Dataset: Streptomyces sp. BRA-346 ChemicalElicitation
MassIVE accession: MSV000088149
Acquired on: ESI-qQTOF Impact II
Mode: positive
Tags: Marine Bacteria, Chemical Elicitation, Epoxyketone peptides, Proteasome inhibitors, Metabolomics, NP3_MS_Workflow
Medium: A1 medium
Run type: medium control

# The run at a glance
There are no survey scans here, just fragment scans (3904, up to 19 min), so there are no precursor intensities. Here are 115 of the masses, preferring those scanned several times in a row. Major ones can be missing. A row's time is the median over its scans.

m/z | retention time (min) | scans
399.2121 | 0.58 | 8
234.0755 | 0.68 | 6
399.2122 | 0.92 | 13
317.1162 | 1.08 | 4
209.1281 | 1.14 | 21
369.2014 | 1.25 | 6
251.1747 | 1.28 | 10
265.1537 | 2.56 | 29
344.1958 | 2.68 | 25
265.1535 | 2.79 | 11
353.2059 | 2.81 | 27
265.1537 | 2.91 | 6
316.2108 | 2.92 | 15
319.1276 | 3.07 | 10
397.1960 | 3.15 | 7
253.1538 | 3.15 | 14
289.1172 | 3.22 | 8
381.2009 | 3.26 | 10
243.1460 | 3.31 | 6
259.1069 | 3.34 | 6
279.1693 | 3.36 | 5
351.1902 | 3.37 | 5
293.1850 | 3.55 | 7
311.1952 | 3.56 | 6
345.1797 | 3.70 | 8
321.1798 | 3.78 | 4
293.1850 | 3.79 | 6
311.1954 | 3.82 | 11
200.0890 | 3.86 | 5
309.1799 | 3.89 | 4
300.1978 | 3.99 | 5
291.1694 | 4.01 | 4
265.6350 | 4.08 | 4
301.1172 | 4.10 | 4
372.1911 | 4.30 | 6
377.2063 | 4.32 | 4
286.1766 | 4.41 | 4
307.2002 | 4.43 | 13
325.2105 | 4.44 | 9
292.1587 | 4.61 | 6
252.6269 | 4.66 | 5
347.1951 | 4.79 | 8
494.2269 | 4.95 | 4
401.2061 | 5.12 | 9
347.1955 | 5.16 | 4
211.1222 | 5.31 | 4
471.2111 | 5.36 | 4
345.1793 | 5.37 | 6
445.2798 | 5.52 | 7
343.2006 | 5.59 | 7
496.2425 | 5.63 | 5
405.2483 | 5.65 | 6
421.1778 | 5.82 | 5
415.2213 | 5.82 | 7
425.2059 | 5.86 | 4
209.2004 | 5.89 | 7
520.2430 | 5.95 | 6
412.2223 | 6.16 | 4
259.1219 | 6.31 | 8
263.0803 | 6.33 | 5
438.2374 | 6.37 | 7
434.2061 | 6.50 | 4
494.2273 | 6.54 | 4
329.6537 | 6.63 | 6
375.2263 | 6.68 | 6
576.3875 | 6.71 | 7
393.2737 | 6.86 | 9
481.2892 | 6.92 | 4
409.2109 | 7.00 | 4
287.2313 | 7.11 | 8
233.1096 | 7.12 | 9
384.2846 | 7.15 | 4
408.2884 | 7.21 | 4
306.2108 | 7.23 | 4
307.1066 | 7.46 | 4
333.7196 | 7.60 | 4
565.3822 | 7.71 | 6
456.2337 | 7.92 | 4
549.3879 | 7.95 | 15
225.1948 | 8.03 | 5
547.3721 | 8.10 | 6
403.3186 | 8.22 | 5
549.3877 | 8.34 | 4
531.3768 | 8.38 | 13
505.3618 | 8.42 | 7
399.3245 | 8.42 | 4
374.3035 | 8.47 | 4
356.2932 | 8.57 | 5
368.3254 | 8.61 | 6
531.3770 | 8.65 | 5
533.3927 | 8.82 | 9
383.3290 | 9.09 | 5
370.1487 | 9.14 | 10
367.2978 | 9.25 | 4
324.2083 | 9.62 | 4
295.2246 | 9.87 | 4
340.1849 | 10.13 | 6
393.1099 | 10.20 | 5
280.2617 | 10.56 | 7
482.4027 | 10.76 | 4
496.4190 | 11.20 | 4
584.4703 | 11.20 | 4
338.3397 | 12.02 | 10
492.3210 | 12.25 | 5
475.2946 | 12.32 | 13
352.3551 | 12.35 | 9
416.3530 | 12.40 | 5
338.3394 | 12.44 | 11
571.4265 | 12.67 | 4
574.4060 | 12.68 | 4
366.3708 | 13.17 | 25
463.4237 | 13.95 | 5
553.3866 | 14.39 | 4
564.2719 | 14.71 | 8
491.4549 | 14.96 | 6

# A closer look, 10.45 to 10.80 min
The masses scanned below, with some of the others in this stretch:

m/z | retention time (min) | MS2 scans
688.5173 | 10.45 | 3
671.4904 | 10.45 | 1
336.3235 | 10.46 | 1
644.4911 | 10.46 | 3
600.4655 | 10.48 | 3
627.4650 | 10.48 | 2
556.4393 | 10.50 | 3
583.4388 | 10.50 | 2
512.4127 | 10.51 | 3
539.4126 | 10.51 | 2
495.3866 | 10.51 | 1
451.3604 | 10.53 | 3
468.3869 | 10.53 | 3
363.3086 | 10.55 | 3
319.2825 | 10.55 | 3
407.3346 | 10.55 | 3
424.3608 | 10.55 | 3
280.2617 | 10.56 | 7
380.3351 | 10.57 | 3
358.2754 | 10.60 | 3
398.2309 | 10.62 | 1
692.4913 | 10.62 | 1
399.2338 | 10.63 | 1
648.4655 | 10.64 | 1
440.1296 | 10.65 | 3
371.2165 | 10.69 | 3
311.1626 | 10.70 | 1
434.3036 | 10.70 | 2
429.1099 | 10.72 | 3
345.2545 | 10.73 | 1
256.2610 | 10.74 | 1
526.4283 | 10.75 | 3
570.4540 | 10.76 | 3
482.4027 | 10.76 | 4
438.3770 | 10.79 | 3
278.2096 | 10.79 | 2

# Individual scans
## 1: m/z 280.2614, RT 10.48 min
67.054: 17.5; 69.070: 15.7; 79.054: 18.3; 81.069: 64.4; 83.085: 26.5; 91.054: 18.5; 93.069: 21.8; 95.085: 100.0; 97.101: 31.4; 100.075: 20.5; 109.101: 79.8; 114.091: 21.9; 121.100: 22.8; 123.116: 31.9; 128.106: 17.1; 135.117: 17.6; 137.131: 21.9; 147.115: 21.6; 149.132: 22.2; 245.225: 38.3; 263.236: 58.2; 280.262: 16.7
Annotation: Probably FA 18:2 amide, C18H33NO, as [M+H]+.
Peaks: 67.054 = C5H7+ | 69.070 = C5H9+ | 79.054 = C6H7+ | 81.069 = C6H9+ | 83.085 = C6H11+ | 91.054 = C7H7+ | 93.069 = C7H9+ | 95.085 = C7H11+ | 97.101 = C7H13+ | 100.075 = C5H10NO+ | 109.101 = C8H13+ | 114.091 = C6H12NO+ | 121.100 = C9H13+ | 123.116 = C9H15+ | 128.106 = C7H14NO+ | 135.117 = C10H15+ | 137.131 = C10H17+ | 147.115 = C11H15+ | 149.132 = C11H17+ | 245.225 = C18H29+ loss of H2O + NH3 | 263.236 = C18H31O+ loss of NH3 | 280.262 = precursor

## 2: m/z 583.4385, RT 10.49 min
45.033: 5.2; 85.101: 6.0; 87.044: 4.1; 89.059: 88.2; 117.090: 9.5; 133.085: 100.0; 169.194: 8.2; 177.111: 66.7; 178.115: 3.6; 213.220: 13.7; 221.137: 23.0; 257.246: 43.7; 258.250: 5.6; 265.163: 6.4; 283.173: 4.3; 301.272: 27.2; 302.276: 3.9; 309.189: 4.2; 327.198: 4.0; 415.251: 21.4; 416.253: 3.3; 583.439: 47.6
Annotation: [M+H]+ of C30H62O10; a weak lead is Polidocanol, CCCCCCCCCCCCOCCOCCOCCOCCOCCOCCOCCOCCOCCO or something close to it. Class: Organooxygen compounds.
Peaks: 45.033 = C2H5O+ | 85.101 = C6H13+ | 87.044 = C4H7O2+ | 89.059 = C4H9O2+ | 117.090 = C6H13O2+ | 133.085 = C6H13O3+ | 169.194 = C12H25+ | 177.111 = C8H17O4+ | 213.220 = C14H29O+ | 221.137 = C10H21O5+ | 257.246 = C16H33O2+ | 265.163 = C12H25O6+ | 283.173 = C12H27O7+ | 301.272 = C18H37O3+ | 309.189 = C14H29O7+ | 415.251 = C18H39O10+ | 583.439 = precursor

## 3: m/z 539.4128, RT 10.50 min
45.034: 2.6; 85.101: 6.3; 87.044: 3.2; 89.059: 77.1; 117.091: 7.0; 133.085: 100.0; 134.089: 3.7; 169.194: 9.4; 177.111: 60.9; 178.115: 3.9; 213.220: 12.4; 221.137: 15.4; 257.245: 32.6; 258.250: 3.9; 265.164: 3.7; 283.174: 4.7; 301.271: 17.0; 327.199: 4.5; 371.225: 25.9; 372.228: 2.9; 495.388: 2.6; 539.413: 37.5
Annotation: [M+H]+ of C28H58O9; a weak lead is Octaethylene glycol monododecyl ether, CCCCCCCCCCCCOCCOCCOCCOCCOCCOCCOCCOCCO or something close to it.
Peaks: 85.101 = C6H13+ | 89.059 = C4H9O2+ | 117.091 = C6H13O2+ | 133.085 = C6H13O3+ | 169.194 = C12H25+ | 177.111 = C8H17O4+ | 213.220 = C14H29O+ | 221.137 = C10H21O5+ | 257.245 = C16H33O2+ | 283.174 = C12H27O7+ | 301.271 = C18H37O3+ | 327.199 = C14H31O8+ | 371.225 = C16H35O9+ | 539.413 = precursor

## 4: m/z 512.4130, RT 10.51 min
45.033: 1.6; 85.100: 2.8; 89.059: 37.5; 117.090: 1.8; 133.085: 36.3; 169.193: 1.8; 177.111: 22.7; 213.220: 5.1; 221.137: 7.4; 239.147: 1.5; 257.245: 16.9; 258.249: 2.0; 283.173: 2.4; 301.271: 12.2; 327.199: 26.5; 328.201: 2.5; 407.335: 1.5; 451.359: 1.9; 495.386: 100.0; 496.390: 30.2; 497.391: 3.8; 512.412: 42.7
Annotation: [M+NH4]+ of C26H54O8; a weak lead is Dodecylheptaglycol, CCCCCCCCCCCCOCCOCCOCCOCCOCCOCCOCCO or something close to it.
Peaks: 89.059 = C4H9O2+ | 133.085 = C6H13O3+ | 177.111 = C8H17O4+ | 213.220 = C14H29O+ | 221.137 = C10H21O5+ | 257.245 = C16H33O2+ | 327.199 = C14H31O8+ | 495.386 = C26H55O8+ loss of NH3 | 512.412 = precursor

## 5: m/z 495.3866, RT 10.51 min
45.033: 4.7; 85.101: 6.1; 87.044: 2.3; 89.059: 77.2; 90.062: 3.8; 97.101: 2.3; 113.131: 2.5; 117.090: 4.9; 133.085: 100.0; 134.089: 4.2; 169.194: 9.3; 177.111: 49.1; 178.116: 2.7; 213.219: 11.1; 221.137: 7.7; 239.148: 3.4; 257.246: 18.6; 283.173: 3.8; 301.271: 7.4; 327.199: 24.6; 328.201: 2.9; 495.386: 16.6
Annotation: Appears at about the same time as scan 4, and together they fit one molecule, C26H54O8, as [M+NH4]+ there and [M+H]+ here. The ion is then C26H55O8+.
Peaks: 45.033 = C2H5O+ | 85.101 = C6H13+ | 89.059 = C4H9O2+ | 97.101 = C7H13+ | 113.131 = C8H17+ | 117.090 = C6H13O2+ | 133.085 = C6H13O3+ | 169.194 = C12H25+ | 177.111 = C8H17O4+ | 221.137 = C10H21O5+ | 239.148 = C10H23O6+ | 257.246 = C16H33O2+ | 283.173 = C12H27O7+ | 327.199 = C14H31O8+ | 495.386 = precursor

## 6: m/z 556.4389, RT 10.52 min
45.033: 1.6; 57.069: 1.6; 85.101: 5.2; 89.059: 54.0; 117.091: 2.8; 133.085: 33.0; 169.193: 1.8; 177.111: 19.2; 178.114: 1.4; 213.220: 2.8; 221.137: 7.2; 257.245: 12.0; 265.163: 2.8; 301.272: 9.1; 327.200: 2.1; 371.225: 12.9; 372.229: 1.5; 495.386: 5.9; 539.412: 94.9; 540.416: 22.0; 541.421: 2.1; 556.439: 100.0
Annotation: Appears at about the same time as scan 3, and together they fit one molecule, C28H58O9, as [M+H]+ there and [M+NH4]+ here. [M+NH4]+ of C28H58O9; a weak lead is Octaethylene glycol monododecyl ether, CCCCCCCCCCCCOCCOCCOCCOCCOCCOCCOCCOCCO or something close to it.
Peaks: 85.101 = C6H13+ | 89.059 = C4H9O2+ | 133.085 = C6H13O3+ | 177.111 = C8H17O4+ | 221.137 = C10H21O5+ | 257.245 = C16H33O2+ | 301.272 = C18H37O3+ | 371.225 = C16H35O9+ | 495.386 = C26H55O8+ loss of C2H7NO | 539.412 = C28H59O9+ loss of NH3 | 556.439 = precursor

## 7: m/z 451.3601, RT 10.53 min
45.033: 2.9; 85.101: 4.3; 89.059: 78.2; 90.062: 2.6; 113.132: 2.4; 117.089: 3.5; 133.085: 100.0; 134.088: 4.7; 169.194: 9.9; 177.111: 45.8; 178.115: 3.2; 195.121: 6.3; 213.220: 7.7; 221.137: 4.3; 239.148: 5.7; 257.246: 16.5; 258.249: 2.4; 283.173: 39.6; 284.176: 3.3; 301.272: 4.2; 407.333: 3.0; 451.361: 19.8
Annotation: [M+H]+ of C24H50O7; a weak lead is Hexaethylene glycol monododecyl ether, CCCCCCCCCCCCOCCOCCOCCOCCOCCOCCO or something close to it. Class: Organooxygen compounds.
Peaks: 85.101 = C6H13+ | 169.194 = C12H25+ | 195.121 = C8H19O5+ | 213.220 = C14H29O+ | 239.148 = C10H23O6+ | 257.246 = C16H33O2+ | 283.173 = C12H27O7+ | 301.272 = C18H37O3+ | 451.361 = precursor

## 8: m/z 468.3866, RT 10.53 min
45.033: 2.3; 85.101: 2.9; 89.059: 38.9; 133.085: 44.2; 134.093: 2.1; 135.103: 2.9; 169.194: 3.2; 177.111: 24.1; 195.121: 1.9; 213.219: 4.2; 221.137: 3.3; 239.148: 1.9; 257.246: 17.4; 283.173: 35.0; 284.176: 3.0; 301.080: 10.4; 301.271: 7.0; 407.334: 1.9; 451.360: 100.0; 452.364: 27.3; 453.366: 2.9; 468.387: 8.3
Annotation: Elutes with scan 7, and together they fit one molecule, C24H50O7, as [M+H]+ there and [M+NH4]+ here. Likely Hexaethylene glycol monododecyl ether, CCCCCCCCCCCCOCCOCCOCCOCCOCCOCCO or a close isomer (C24H50O7, [M+NH4]+). Class: Organooxygen compounds.
Peaks: 213.219 = C14H29O+ | 257.246 = C16H33O2+ | 283.173 = C12H27O7+ | 451.360 = C24H51O7+ loss of NH3 | 468.387 = precursor

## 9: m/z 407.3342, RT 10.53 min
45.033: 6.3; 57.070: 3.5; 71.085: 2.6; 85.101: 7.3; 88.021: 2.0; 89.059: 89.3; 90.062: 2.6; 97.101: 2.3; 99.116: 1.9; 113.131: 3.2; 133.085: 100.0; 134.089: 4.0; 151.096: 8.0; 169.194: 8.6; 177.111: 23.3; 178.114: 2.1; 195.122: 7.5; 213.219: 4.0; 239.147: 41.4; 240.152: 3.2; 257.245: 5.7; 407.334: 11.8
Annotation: Laureth-5, C22H46O6, [M+H]+, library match (level 2). SMILES C(COCCOCCCCCCCCCCCC)OCCOCCOCCO Branching and double-bond position are not determined by this spectrum.
Peaks: 45.033 = C2H5O+ | 57.070 = C4H9+ | 71.085 = C5H11+ | 85.101 = C6H13+ | 97.101 = C7H13+ | 99.116 = C7H15+ | 113.131 = C8H17+ | 151.096 = C6H15O4+ | 169.194 = C12H25+ | 195.122 = C8H19O5+ | 239.147 = C10H23O6+ | 407.334 = precursor

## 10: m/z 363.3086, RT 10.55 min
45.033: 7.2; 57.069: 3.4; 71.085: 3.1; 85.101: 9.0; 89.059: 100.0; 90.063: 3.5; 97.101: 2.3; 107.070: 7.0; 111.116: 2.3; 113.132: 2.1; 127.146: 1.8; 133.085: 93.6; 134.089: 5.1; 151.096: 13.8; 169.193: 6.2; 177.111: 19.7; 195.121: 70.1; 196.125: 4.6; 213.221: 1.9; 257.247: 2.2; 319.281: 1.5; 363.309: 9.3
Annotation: The ion is C20H43O5+. Class: Organooxygen compounds.
Peaks: 45.033 = C2H5O+ | 85.101 = C6H13+ | 107.070 = C4H11O3+ | 151.096 = C6H15O4+ | 169.193 = C12H25+ | 195.121 = C8H19O5+ | 363.309 = precursor

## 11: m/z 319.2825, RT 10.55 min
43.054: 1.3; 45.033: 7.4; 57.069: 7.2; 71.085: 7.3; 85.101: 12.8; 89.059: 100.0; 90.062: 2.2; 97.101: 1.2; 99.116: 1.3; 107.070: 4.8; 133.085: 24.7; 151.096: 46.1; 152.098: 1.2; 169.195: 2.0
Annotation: Putatively Triethylene Glycol Monododecyl Ether (C18H38O4, [M+H]+): CCCCCCCCCCCCOCCOCCOCCO Branching and double-bond position are not determined by this spectrum.
Peaks: 57.069 = C4H9+ | 71.085 = C5H11+ | 85.101 = C6H13+ | 97.101 = C7H13+ | 99.116 = C7H15+ | 107.070 = C4H11O3+ | 151.096 = C6H15O4+

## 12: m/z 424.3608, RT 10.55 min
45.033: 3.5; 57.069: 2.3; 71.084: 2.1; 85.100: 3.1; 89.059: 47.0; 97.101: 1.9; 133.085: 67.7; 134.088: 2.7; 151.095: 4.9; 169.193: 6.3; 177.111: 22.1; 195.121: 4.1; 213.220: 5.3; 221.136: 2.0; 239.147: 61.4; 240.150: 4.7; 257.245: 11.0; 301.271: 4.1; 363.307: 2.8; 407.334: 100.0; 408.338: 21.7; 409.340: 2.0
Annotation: Elutes with scan 9, and the two masses fit one molecule, C22H46O6, as [M+H]+ there and [M+NH4]+ here. Likely Laureth-5, CCCCCCCCCCCCOCCOCCOCCOCCOCCO or a close isomer (C22H46O6, [M+NH4]+). Class: Organooxygen compounds.
Peaks: 151.095 = C6H15O4+ | 169.193 = C12H25+ | 195.121 = C8H19O5+ | 213.220 = C14H29O+ | 239.147 = C10H23O6+ | 407.334 = C22H47O6+ loss of NH3

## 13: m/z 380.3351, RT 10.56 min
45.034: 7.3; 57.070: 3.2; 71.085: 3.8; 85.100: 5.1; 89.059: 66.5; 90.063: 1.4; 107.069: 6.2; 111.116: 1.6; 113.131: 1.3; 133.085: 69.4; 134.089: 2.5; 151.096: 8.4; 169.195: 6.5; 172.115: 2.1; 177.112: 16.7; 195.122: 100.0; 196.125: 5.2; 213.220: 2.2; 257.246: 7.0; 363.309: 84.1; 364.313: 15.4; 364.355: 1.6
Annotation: Likely 3,6,9,12-Tetraoxatetracosan-1-ol, CCCCCCCCCCCCOCCOCCOCCOCCO or a close isomer (C20H42O5, [M+NH4]+). Class: Organooxygen compounds.
Peaks: 45.034 = C2H5O+ | 85.100 = C6H13+ | 107.069 = C4H11O3+ | 151.096 = C6H15O4+ | 169.195 = C12H25+ | 195.122 = C8H19O5+ | 363.309 = C20H43O5+ loss of NH3

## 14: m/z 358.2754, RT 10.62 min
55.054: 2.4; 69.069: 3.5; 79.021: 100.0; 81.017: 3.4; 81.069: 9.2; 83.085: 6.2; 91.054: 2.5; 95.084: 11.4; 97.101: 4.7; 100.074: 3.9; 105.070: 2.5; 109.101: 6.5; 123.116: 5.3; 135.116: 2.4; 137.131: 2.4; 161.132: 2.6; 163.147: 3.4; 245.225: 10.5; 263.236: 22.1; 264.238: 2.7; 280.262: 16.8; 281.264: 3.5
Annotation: Tentative formulas, best first: C20H40NO2S+, score 0.66. The first would be C20H39NO2S as [M+H]+. Assuming C20H40NO2S+: peaks explained: 280.262 C18H34NO+, 263.236 C18H31O+, 245.225 C18H29+, 123.116 C9H15+, 109.101 C8H13+, 97.101 C7H13+, 95.084 C7H11+, 83.085 C6H11+, 81.069 C6H9+, 79.021 C2H7OS+. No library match.

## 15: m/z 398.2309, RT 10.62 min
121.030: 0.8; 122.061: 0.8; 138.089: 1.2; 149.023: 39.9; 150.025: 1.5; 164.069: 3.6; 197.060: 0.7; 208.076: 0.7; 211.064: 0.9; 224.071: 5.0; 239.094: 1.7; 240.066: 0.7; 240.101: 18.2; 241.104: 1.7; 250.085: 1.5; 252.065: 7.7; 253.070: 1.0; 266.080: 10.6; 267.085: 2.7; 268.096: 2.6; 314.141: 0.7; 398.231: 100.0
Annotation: [M+H]+, C24H31NO4, CCCCCCOC(=O)c1ccccc1C(=O)c1ccc(N(CC)CC)cc1O, Diethylamino hydroxybenzoyl hexyl benzoate [level 2].
Peaks: 138.089 = C8H12NO+ | 149.023 = C8H5O3+ | 164.069 = C9H10NO2+ | 197.060 = C13H9O2+ | 208.076 = C14H10NO+ | 224.071 = C14H10NO2+ | 240.101 = C15H14NO2+ | 268.096 = C16H14NO3+ | 398.231 = precursor

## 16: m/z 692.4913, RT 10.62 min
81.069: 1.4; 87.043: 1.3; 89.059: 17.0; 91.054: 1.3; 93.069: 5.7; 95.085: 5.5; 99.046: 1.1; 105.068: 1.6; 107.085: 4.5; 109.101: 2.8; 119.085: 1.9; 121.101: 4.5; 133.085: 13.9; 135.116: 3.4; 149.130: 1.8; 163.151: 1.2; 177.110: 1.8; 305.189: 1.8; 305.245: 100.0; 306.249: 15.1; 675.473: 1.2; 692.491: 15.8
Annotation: Low-mass fragments fit 95.085 C7H11+, 93.069 C7H9+, 89.059 C4H9O2+. No confident formula. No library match.

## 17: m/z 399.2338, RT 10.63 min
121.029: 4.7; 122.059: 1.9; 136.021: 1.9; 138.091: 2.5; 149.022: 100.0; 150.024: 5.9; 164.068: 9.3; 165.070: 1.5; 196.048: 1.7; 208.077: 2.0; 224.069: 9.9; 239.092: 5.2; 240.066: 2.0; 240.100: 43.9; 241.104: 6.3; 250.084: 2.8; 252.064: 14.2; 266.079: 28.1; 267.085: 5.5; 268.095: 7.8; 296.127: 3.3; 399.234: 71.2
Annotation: Likely Diethylamino hydroxybenzoyl hexyl benzoate, CCCCCCOC(=O)c1ccccc1C(=O)c1ccc(N(CC)CC)cc1O or a close isomer (C24H31NO4, [M+H]+). What was isolated is the M+1 isotope of that ion.

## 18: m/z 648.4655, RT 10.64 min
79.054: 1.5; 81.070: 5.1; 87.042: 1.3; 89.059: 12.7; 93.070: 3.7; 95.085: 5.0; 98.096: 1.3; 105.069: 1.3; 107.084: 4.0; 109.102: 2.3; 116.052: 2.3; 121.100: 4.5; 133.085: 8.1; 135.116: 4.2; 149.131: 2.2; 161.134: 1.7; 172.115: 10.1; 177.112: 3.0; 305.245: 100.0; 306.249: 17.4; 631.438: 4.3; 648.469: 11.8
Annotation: Low-mass fragments fit 95.085 C7H11+, 89.059 C4H9O2+, 81.070 C6H9+. No confident formula. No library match.

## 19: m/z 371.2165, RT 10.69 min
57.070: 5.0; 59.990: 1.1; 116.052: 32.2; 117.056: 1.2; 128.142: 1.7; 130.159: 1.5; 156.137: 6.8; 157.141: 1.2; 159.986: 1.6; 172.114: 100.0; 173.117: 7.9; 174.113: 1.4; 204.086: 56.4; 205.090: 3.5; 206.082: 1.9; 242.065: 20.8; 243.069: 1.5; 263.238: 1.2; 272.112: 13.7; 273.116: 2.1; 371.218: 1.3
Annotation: Low-mass fragments fit 57.070 C4H9+. Tentative formulas, best first: C19H35N2OS2+, score 0.24. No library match.

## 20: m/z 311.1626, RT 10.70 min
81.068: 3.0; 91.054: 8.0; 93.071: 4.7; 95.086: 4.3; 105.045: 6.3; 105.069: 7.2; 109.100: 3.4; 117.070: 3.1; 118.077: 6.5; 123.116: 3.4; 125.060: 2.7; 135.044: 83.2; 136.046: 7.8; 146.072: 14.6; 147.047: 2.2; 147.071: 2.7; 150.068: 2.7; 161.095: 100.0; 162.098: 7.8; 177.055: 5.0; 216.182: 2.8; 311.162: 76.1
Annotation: Putatively Avobenzone (C20H22O3, [M+H]+): COc1ccc(C(=O)CC(=O)c2ccc(C(C)(C)C)cc2)cc1 A positional isomer or stereoisomer could give the same spectrum.
Peaks: 91.054 = C7H7+ | 105.069 = C8H9+ | 117.070 = C9H9+ | 135.044 = C8H7O2+ methylenedioxybenzyl or methoxybenzoyl | 161.095 = C11H13O+ | 311.162 = precursor

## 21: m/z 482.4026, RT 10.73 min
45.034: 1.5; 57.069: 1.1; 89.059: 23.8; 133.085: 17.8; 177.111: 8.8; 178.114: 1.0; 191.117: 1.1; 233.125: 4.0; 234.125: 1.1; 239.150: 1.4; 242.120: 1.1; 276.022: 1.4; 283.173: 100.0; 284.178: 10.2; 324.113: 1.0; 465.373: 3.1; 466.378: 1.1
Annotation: Ion C25H56NO7+, likely [M+NH4]+ of C25H52O7; structure open. Class: Organooxygen compounds.
Candidates for C25H52O7 [M+NH4]+, with the chance of each: CCCCCCCCCCCCCOCCOCCOCCOCCOCCOCCO: 22% | CCCCCCCCCCCC(C)OCCOCCOCCOCCOCCOCCO (in silico): 10% | not listed: 68%
Peaks: 283.173 = C12H27O7+

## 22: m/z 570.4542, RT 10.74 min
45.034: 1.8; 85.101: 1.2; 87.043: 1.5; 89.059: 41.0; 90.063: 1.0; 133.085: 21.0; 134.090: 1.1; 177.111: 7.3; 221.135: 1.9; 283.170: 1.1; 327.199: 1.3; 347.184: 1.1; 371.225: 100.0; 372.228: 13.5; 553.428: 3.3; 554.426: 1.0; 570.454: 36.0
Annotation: Ion C29H64NO9+, likely [M+NH4]+ of C29H60O9; structure open.
Candidates for C29H60O9 [M+NH4]+, with the chance of each: CCCCCCCCCCCC(C)OCCOCCOCCOCCOCCOCCOCCOCCO: 23% | CCCCCCCCCCCCCOCCOCCOCCOCCOCCOCCOCCOCCO: 6% | CCCCCCC(CCCCCC)OCCOCCOCCOCCOCCOCCOCCOCCO (in silico): 3% | not listed: 68%
Peaks: 89.059 = C4H9O2+ | 133.085 = C6H13O3+ | 177.111 = C8H17O4+ | 371.225 = C16H35O9+ | 570.454 = precursor

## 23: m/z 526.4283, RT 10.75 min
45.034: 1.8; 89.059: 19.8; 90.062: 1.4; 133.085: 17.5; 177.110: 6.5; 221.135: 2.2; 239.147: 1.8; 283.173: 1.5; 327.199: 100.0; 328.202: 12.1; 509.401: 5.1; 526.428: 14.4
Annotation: Ion C27H60NO8+, likely [M+NH4]+ of C27H56O8; structure open.
Peaks: 327.199 = C14H31O8+ | 509.401 = C27H57O8+ loss of NH3 | 526.428 = precursor

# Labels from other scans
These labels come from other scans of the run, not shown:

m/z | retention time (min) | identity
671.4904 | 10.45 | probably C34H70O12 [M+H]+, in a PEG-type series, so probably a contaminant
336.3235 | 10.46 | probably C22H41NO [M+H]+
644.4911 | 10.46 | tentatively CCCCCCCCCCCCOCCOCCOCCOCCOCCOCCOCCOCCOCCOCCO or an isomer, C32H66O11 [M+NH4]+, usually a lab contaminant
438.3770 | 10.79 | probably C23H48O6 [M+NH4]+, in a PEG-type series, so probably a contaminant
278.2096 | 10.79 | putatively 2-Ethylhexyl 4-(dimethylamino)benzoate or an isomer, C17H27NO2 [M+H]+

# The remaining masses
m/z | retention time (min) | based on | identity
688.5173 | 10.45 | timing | probably [M+NH4]+ of the molecule that gives 671.4904 (C34H70O12), in a PEG-type series, so probably a contaminant
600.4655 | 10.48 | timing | probably [M+NH4]+ of the molecule that gives 583.4388 (tentatively Polidocanol or an isomer), usually a lab contaminant
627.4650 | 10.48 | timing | probably [M+H]+ of the molecule that gives 644.4911 (tentatively CCCCCCCCCCCCOCCOCCOCCOCCOCCOCCOCCOCCOCCOCCO or an isomer), usually a lab contaminant
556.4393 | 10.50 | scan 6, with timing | probably [M+NH4]+ of the molecule that gives 539.4126 (tentatively Octaethylene glycol monododecyl ether or an isomer), usually a lab contaminant
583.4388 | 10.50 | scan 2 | tentatively Polidocanol or an isomer, C30H62O10 [M+H]+, usually a lab contaminant
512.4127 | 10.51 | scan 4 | tentatively Dodecylheptaglycol or an isomer, C26H54O8 [M+NH4]+, usually a lab contaminant
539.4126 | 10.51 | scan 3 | tentatively Octaethylene glycol monododecyl ether or an isomer, C28H58O9 [M+H]+, usually a lab contaminant
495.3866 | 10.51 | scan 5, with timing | probably [M+H]+ of the molecule that gives 512.4127 (tentatively Dodecylheptaglycol or an isomer), usually a lab contaminant
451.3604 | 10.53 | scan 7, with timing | probably [M+H]+ of the molecule that gives 468.3869 (likely Hexaethylene glycol monododecyl ether or an isomer), usually a lab contaminant
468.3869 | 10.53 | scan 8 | likely Hexaethylene glycol monododecyl ether or an isomer, C24H50O7 [M+NH4]+, usually a lab contaminant
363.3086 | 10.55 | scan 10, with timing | probably [M+H]+ of the molecule that gives 380.3351 (likely 3,6,9,12-Tetraoxatetracosan-1-ol or an isomer), usually a lab contaminant
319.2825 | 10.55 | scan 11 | putatively Triethylene Glycol Monododecyl Ether or an isomer, C18H38O4 [M+H]+, usually a lab contaminant
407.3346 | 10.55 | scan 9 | putatively Laureth-5 or an isomer, C22H46O6 [M+H]+, usually a lab contaminant
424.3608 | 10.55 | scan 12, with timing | probably [M+NH4]+ of the molecule that gives 407.3346 (putatively Laureth-5 or an isomer), usually a lab contaminant
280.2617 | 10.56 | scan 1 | likely FA 18:2 amide, C18H33NO [M+H]+
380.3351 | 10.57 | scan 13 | likely 3,6,9,12-Tetraoxatetracosan-1-ol or an isomer, C20H42O5 [M+NH4]+, usually a lab contaminant
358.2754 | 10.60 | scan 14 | not assigned
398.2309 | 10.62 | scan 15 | putatively Diethylamino hydroxybenzoyl hexyl benzoate, C24H31NO4 [M+H]+
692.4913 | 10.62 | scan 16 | not assigned
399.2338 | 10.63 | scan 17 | perhaps an isotope peak of C24H32NO4+
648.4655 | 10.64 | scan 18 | not assigned
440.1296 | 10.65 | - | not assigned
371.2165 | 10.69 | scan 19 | not assigned
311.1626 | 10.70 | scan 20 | putatively Avobenzone, C20H22O3 [M+H]+
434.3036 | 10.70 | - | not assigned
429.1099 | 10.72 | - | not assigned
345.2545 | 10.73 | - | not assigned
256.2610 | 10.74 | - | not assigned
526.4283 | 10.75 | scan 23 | probably C27H56O8 [M+NH4]+, in a PEG-type series, so probably a contaminant
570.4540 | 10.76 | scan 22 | probably C29H60O9 [M+NH4]+, in a PEG-type series, so probably a contaminant
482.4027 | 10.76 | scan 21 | probably C25H52O7 [M+NH4]+, in a PEG-type series, so probably a contaminant

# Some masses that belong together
- At 10.45 min, 2 masses probably come from one molecule, C34H70O12, in a PEG-type series, so probably a contaminant: 671.4904 [M+H]+ and 688.5173 [M+NH4]+.
- At 10.46 min, 2 masses probably come from one molecule, tentatively CCCCCCCCCCCCOCCOCCOCCOCCOCCOCCOCCOCCOCCOCCO or an isomer (C32H66O11), usually a lab contaminant: 644.4911 [M+NH4]+ and 627.4650 [M+H]+.
- At 10.50 min, 2 masses probably come from one molecule, tentatively Polidocanol or an isomer (C30H62O10), usually a lab contaminant: 583.4388 [M+H]+ and 600.4655 [M+NH4]+.
- At 10.51 min, 2 masses probably come from one molecule, tentatively Dodecylheptaglycol or an isomer (C26H54O8), usually a lab contaminant: 512.4127 [M+NH4]+ and 495.3866 [M+H]+.
- At 10.51 min, 2 masses probably come from one molecule, tentatively Octaethylene glycol monododecyl ether or an isomer (C28H58O9), usually a lab contaminant: 539.4126 [M+H]+ and 556.4393 [M+NH4]+.
- At 10.53 min, 2 masses probably come from one molecule, likely Hexaethylene glycol monododecyl ether or an isomer (C24H50O7), usually a lab contaminant: 468.3869 [M+NH4]+ and 451.3604 [M+H]+.
- At 10.55 min, 2 masses probably come from one molecule, putatively Laureth-5 or an isomer (C22H46O6), usually a lab contaminant: 407.3346 [M+H]+ and 424.3608 [M+NH4]+.
- At 10.57 min, 2 masses probably come from one molecule, likely 3,6,9,12-Tetraoxatetracosan-1-ol or an isomer (C20H42O5), usually a lab contaminant: 380.3351 [M+NH4]+ and 363.3086 [M+H]+.